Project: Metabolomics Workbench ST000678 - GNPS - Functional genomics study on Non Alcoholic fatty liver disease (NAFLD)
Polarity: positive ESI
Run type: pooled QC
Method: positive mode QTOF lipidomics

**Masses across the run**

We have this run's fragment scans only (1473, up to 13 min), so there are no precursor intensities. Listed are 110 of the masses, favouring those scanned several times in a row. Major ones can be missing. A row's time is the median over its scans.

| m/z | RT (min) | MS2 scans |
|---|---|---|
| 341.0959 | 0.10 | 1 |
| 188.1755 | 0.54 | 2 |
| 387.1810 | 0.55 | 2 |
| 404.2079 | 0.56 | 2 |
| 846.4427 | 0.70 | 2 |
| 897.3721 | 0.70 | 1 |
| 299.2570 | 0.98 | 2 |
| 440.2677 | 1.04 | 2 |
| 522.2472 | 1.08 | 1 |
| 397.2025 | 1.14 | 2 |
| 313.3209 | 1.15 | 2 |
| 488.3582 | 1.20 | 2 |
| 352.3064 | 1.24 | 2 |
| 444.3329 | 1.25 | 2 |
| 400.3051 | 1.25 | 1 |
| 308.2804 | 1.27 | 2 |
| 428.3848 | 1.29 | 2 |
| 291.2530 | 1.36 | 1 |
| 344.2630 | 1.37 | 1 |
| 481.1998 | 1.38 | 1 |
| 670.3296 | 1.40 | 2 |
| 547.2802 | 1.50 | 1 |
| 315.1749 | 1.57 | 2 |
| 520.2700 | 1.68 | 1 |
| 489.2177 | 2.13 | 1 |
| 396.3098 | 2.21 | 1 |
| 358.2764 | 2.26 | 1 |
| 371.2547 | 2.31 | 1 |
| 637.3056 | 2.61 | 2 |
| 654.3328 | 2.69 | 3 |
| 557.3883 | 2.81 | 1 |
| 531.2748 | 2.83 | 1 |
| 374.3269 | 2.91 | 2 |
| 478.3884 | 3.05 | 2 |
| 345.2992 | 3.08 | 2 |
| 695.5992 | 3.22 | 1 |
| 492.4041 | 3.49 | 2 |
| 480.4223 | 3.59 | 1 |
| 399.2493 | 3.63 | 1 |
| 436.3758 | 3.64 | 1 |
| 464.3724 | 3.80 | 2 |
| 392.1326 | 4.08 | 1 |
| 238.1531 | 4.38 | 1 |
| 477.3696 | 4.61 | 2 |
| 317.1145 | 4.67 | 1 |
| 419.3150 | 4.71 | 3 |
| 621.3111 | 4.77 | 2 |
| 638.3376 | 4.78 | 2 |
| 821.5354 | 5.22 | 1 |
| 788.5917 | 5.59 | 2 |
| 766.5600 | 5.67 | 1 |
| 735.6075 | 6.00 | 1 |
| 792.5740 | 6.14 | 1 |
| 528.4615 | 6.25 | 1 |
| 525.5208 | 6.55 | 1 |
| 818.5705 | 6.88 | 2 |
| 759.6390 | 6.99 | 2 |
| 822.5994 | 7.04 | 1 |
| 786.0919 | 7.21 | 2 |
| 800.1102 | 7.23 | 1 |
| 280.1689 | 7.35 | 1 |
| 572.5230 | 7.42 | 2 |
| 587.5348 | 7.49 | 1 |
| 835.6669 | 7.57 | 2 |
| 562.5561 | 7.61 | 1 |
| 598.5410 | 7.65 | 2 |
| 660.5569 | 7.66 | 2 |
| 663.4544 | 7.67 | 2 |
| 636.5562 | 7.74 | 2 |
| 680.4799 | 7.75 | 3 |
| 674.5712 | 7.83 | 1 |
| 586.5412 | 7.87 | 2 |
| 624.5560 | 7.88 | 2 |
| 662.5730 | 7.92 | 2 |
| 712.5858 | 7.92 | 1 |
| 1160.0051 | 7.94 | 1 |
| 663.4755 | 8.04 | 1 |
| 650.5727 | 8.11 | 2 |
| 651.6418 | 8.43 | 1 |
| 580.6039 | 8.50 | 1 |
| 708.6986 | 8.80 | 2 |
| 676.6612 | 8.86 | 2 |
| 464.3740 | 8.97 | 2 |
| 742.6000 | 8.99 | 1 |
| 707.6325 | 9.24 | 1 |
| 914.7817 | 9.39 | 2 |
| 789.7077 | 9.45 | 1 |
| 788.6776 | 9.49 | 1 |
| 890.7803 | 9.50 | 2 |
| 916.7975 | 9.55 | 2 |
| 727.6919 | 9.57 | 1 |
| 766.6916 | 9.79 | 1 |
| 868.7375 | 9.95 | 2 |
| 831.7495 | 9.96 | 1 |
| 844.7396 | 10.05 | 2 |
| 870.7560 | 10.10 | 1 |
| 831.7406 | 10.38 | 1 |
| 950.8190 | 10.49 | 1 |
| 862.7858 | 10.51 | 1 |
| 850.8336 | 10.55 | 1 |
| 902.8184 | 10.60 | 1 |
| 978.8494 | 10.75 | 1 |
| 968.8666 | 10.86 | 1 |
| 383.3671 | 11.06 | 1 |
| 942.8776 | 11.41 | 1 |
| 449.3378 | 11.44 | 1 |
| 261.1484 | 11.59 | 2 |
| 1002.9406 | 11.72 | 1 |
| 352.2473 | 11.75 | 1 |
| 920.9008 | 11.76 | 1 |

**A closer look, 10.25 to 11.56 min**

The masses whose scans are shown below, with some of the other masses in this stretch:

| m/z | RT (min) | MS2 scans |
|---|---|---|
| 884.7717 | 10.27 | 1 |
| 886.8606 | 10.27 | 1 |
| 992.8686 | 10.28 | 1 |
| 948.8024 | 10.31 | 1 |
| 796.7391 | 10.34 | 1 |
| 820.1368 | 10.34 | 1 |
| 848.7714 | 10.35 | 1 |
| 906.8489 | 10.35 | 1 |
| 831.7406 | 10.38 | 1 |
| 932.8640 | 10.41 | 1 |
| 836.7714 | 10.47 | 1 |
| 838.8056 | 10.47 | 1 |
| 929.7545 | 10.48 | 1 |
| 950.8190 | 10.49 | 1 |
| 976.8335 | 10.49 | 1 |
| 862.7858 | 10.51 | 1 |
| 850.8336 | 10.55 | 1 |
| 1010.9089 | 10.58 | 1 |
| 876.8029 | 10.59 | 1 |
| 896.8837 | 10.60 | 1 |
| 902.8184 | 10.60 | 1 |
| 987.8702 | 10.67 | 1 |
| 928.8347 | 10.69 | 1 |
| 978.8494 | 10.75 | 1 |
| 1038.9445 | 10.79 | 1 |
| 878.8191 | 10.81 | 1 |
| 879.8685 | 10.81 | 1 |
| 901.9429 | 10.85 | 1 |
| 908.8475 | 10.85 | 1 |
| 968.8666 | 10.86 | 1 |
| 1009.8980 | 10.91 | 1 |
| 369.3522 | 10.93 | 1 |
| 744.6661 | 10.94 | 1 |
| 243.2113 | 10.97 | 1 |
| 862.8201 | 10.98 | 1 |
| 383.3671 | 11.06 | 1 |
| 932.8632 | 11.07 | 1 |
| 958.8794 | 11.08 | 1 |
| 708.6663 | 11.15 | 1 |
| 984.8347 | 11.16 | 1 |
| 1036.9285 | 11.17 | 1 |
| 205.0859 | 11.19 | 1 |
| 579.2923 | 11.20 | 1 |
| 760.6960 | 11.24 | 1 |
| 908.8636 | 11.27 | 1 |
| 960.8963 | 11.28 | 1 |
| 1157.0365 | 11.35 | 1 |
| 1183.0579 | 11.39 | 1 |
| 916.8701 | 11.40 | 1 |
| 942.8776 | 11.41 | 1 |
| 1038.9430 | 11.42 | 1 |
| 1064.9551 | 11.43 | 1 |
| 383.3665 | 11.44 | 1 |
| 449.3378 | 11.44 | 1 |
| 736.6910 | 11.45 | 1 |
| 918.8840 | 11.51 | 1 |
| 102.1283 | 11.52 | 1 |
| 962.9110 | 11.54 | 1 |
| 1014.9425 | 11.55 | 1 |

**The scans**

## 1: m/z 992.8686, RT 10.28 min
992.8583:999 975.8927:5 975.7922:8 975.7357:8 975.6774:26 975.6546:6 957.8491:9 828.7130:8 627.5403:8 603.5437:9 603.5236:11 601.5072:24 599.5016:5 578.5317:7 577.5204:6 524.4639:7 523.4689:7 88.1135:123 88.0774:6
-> Tentative composition C64H114NO6+. This scan alone may not settle the call.

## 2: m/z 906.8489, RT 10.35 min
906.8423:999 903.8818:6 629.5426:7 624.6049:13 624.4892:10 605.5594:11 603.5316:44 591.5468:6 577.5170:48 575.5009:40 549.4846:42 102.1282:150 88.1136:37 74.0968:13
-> Tentative composition C57H112NO6+. Likely class: Glycerolipids.
Peak formulas, by exact mass:
549.4846 C35H65O4+
577.5170 C37H69O4+
906.8423 C57H112NO6+ (precursor)

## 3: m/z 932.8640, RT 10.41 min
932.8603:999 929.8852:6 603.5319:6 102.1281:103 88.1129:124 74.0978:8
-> Tentative composition C59H114NO6+.
Peak formulas, by exact mass:
603.5319 C39H71O4+
932.8603 C59H114NO6+ (precursor)

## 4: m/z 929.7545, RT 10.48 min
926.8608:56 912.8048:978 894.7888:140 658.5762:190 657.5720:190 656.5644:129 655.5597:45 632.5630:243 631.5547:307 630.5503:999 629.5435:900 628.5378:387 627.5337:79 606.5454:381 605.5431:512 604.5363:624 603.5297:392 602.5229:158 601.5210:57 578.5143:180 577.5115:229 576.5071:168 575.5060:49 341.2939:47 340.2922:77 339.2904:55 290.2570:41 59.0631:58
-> Ion formula C59H102NaO6+; adduct and structure open. Another ion of the same compound would help confirm this.

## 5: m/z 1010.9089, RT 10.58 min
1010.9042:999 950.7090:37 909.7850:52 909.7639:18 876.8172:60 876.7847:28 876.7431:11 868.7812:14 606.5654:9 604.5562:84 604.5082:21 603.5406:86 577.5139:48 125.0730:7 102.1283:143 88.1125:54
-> Tentative composition C65H120NO6+. This scan alone may not settle the call.
Peak formulas, by exact mass:
604.5082 C38H68O5+•
604.5562 C43H72O+•
876.8172 C59H106NO3+ (C6H14O3 lost)
909.7850 C59H105O6+ (C6H15N lost)
1010.9042 C65H120NO6+ (precursor)

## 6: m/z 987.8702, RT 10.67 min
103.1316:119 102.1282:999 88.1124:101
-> By mass alone: 102.1282 C6H16N+, 88.1124 C5H14N+.

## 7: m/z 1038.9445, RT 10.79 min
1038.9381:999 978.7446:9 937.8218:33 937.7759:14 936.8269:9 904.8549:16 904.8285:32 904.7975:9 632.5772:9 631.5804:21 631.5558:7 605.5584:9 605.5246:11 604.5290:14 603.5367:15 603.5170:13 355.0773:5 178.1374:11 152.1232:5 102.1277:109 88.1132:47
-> Tentative composition C67H124NO6+. This scan alone may not settle the call.
Peak formulas, by exact mass:
603.5367 C39H71O4+
604.5290 C38H70NO4+
904.8285 C57H110NO6+ (C10H14 lost)
904.8549 C62H112O3+•
937.8218 C61H109O6+ (C6H15N lost)
1038.9381 C67H124NO6+ (precursor)

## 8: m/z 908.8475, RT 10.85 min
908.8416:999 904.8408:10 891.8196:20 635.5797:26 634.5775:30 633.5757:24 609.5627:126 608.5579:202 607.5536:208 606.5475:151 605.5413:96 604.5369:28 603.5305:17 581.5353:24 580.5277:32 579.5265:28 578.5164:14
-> Tentative composition C57H112NO6+. What was isolated is the M+2 isotope of that ion.

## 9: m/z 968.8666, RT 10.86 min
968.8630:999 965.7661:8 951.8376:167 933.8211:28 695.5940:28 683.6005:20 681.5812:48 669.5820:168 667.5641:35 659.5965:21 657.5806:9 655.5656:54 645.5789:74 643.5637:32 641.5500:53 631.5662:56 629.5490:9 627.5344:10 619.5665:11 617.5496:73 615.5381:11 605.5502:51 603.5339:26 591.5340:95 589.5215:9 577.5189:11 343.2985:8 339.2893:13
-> [M+NH4]+ of TG 59:5, C62H110O6 (rule-based lipid annotation).
Peak formulas, by exact mass:
339.2893 C21H39O3+
343.2985 C24H39O+
577.5189 C37H69O4+
589.5215 C38H69O4+
591.5340 C38H71O4+
603.5339 C39H71O4+
605.5502 C39H73O4+
617.5496 C40H73O4+
619.5665 C40H75O4+
627.5344 C41H71O4+
629.5490 C41H73O4+
631.5662 C41H75O4+
641.5500 C42H73O4+
643.5637 C42H75O4+
645.5789 C42H77O4+
655.5656 C43H75O4+
657.5806 C43H77O4+
659.5965 C43H79O4+
667.5641 C44H75O4+
669.5820 C44H77O4+
681.5812 C45H77O4+
683.6005 C45H79O4+
695.5940 C46H79O4+
933.8211 C62H109O5+ (H2O + NH3 lost)
951.8376 C62H111O6+ (NH3 lost)
968.8630 C62H114NO6+ (precursor)

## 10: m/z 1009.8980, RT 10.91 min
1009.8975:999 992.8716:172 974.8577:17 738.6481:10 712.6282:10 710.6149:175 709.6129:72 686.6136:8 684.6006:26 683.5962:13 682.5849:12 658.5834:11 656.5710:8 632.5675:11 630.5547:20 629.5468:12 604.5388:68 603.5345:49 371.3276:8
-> Ion formula C65H118NO6+; adduct and structure open. What was isolated is the M+1 isotope of that ion.

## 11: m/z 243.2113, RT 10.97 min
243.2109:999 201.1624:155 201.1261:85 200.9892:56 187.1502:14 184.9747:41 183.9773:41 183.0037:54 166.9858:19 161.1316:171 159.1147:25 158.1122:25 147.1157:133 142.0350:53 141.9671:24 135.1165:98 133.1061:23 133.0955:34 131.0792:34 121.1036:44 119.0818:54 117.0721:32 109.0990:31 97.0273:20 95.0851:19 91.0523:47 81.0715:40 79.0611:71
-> Tentative composition C18H27+.

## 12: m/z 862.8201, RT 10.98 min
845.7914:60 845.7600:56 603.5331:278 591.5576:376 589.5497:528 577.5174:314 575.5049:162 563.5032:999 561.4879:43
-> Tentative composition C55H108NO5+.
Peak formulas, by exact mass:
563.5032 C36H67O4+
577.5174 C37H69O4+
845.7914 C55H105O5+ (NH3 lost)

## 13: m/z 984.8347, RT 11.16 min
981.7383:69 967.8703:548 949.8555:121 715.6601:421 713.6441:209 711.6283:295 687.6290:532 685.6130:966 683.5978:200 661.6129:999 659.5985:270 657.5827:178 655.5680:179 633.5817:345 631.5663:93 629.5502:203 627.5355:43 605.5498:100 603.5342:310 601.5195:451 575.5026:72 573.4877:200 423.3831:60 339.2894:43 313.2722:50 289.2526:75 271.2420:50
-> Tentative composition C60H115KNO6+. Another ion of the same compound would help confirm this.
Peak formulas, by exact mass:
271.2420 C20H31+
289.2526 C20H33O+
313.2722 C19H37O3+
339.2894 C21H39O3+
423.3831 C27H51O3+
573.4877 C37H65O4+
575.5026 C37H67O4+
601.5195 C39H69O4+
603.5342 C39H71O4+
605.5498 C39H73O4+
629.5502 C41H73O4+
631.5663 C41H75O4+
633.5817 C41H77O4+
657.5827 C43H77O4+
659.5985 C43H79O4+
661.6129 C43H81O4+
685.6130 C45H81O4+
687.6290 C45H83O4+
713.6441 C47H85O4+
715.6601 C47H87O4+

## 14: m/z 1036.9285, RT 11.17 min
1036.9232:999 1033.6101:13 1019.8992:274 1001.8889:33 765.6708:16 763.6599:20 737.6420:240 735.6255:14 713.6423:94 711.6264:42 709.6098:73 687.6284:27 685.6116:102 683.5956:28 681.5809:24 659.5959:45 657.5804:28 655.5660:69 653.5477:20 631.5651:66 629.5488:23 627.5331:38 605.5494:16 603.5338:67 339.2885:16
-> Tentative composition C67H122NO6+.
Peak formulas, by exact mass:
339.2885 C21H39O3+
603.5338 C39H71O4+
605.5494 C39H73O4+
627.5331 C41H71O4+
629.5488 C41H73O4+
631.5651 C41H75O4+
653.5477 C43H73O4+
655.5660 C43H75O4+
657.5804 C43H77O4+
659.5959 C43H79O4+
681.5809 C45H77O4+
683.5956 C45H79O4+
685.6116 C45H81O4+
687.6284 C45H83O4+
709.6098 C47H81O4+
711.6264 C47H83O4+
713.6423 C47H85O4+
735.6255 C49H83O4+
737.6420 C49H85O4+
763.6599 C51H87O4+
765.6708 C51H89O4+
1001.8889 C67H117O5+ (H2O + NH3 lost)
1019.8992 C67H119O6+ (NH3 lost)
1036.9232 C67H122NO6+ (precursor)

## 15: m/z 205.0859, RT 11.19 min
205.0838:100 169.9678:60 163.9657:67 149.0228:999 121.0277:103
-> [M+H-H2O]+ of C12H14O4; probably Monobutyl phthalate, CCCCOC(=O)c1ccccc1C(=O)O or a near isomer.
Candidates for C12H14O4 [M+H-H2O]+, with the chance of each:
Monobutyl phthalate, CCCCOC(=O)c1ccccc1C(=O)O 0.40
none of these 0.60
Peak formulas, by exact mass:
121.0277 C7H5O2+ (C5H8O lost)
149.0228 C8H5O3+ (C4H8 lost)
205.0838 C12H13O3+ (precursor)

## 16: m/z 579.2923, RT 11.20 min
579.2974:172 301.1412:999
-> Ion formula C32H44NaO8+; adduct and structure open. This scan alone may not settle the call.
Peak formulas, by exact mass:
301.1412 C16H22NaO4+
579.2974 C32H44NaO8+ (precursor)

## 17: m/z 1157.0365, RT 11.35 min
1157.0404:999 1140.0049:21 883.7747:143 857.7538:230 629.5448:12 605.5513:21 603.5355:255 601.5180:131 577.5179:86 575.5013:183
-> Ion C73H138NO8+, likely [M+NH4]+ of C73H134O8; structure open.

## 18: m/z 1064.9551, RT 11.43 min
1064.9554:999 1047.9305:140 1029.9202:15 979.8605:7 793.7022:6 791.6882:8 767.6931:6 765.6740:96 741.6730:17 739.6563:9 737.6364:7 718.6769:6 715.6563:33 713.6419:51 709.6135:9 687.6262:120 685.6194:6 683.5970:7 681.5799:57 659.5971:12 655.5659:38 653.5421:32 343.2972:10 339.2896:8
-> Ion C69H126NO6+, likely [M+NH4]+ of C69H122O6; structure open. Likely class: Glycerolipids.
Peak formulas, by exact mass:
339.2896 C21H39O3+
655.5659 C43H75O4+
659.5971 C43H79O4+
681.5799 C45H77O4+
683.5970 C45H79O4+
687.6262 C45H83O4+
709.6135 C47H81O4+
713.6419 C47H85O4+
715.6563 C47H87O4+
739.6563 C49H87O4+
741.6730 C49H89O4+
765.6740 C51H89O4+
767.6931 C51H91O4+
791.6882 C53H91O4+
793.7022 C53H93O4+
1029.9202 C69H121O5+ (H2O + NH3 lost)
1047.9305 C69H123O6+ (NH3 lost)
1064.9554 C69H126NO6+ (precursor)

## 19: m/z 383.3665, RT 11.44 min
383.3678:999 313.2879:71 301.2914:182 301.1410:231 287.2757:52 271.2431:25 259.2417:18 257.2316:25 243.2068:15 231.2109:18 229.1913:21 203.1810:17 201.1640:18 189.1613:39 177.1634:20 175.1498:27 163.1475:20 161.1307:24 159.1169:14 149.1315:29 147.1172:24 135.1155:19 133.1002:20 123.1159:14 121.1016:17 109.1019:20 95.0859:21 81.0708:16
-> By mass alone: 163.1475 C12H19+, 159.1169 C12H15+, 149.1315 C11H17+, 147.1172 C11H15+, 123.1159 C9H15+, 121.1016 C9H13+, 109.1019 C8H13+, 95.0859 C7H11+.

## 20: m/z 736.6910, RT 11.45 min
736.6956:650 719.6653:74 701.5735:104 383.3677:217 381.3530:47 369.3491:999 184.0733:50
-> Formula candidates: C45H90N3O4+ 0.69. If C45H90N3O4+: fragments: 719.6653 C45H87N2O4+, 383.3677 C28H47+, 381.3530 C28H45+, 369.3491 C22H45N2O2+.

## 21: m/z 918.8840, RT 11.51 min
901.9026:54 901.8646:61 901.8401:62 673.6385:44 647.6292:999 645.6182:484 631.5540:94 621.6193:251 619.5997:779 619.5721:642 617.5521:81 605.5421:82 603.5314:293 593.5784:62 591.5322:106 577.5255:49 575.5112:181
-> Ion formula C59H116NO5+; adduct and structure open. This scan alone may not settle the call.

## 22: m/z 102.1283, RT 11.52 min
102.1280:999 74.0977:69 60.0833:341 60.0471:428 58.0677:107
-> Tentative composition C6H16N+.

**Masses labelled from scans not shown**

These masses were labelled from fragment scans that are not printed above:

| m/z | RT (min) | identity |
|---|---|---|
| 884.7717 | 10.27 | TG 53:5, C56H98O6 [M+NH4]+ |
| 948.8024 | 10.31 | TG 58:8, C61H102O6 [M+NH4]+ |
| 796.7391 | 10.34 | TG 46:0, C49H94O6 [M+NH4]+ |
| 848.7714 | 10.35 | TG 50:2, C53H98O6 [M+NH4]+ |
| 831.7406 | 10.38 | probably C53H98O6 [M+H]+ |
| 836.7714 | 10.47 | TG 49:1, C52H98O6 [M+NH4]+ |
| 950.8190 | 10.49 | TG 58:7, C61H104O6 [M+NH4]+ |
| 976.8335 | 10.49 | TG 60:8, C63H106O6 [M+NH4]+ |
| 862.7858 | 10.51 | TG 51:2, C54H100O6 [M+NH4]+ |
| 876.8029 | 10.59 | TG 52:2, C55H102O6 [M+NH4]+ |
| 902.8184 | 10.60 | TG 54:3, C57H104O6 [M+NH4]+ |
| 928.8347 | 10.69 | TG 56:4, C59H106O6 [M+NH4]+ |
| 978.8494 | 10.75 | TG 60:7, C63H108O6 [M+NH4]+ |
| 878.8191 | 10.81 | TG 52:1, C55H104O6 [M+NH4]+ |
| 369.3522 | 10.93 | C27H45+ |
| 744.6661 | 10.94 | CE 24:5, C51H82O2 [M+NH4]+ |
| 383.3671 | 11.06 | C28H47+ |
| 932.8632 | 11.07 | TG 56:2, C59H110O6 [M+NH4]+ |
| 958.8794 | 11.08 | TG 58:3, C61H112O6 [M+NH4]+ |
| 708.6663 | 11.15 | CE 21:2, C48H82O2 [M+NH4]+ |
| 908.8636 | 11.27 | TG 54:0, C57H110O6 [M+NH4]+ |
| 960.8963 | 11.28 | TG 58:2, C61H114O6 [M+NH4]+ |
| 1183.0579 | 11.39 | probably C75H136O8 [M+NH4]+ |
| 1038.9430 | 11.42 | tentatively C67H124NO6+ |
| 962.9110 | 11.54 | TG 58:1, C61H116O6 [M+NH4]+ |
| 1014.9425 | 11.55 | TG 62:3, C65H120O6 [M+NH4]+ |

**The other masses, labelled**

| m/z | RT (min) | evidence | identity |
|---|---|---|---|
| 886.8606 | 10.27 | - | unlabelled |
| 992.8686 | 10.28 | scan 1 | tentatively C64H114NO6+ |
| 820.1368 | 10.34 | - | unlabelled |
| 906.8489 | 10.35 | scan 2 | tentatively C57H112NO6+ |
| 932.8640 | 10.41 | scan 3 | tentatively C59H114NO6+ |
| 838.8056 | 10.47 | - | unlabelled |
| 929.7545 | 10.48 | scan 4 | probably C59H102NaO6+ |
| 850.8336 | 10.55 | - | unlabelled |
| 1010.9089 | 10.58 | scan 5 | tentatively C65H120NO6+ |
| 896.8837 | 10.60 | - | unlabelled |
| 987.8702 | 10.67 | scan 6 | unlabelled |
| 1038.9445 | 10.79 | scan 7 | tentatively C67H124NO6+ |
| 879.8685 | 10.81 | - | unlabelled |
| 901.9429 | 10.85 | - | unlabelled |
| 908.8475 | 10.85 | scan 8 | perhaps an isotope peak of C57H112NO6+ |
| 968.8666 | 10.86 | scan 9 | TG 59:5, C62H110O6 [M+NH4]+ |
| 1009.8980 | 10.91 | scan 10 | perhaps an isotope peak of C65H118NO6+ |
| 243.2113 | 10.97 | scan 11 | tentatively C18H27+ |
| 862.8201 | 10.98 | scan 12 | tentatively C55H108NO5+ |
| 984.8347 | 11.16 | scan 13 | tentatively C60H115KNO6+ |
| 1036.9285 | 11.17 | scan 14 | tentatively C67H122NO6+ |
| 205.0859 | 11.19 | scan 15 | likely Monobutyl phthalate or an isomer, C12H14O4 [M+H-H2O]+, usually a lab contaminant |
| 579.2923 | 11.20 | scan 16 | probably C32H44NaO8+ |
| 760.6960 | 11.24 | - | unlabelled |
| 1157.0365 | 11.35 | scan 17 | probably C73H134O8 [M+NH4]+ |
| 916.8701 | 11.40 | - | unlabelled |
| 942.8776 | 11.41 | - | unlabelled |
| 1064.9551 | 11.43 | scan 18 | probably C69H122O6 [M+NH4]+ |
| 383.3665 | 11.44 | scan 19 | unlabelled |
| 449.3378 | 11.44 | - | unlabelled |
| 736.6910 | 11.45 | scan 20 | unlabelled |
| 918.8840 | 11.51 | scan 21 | probably C59H116NO5+ |
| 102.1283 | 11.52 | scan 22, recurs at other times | tentatively C6H16N+ (perhaps background, or a peak's tail) |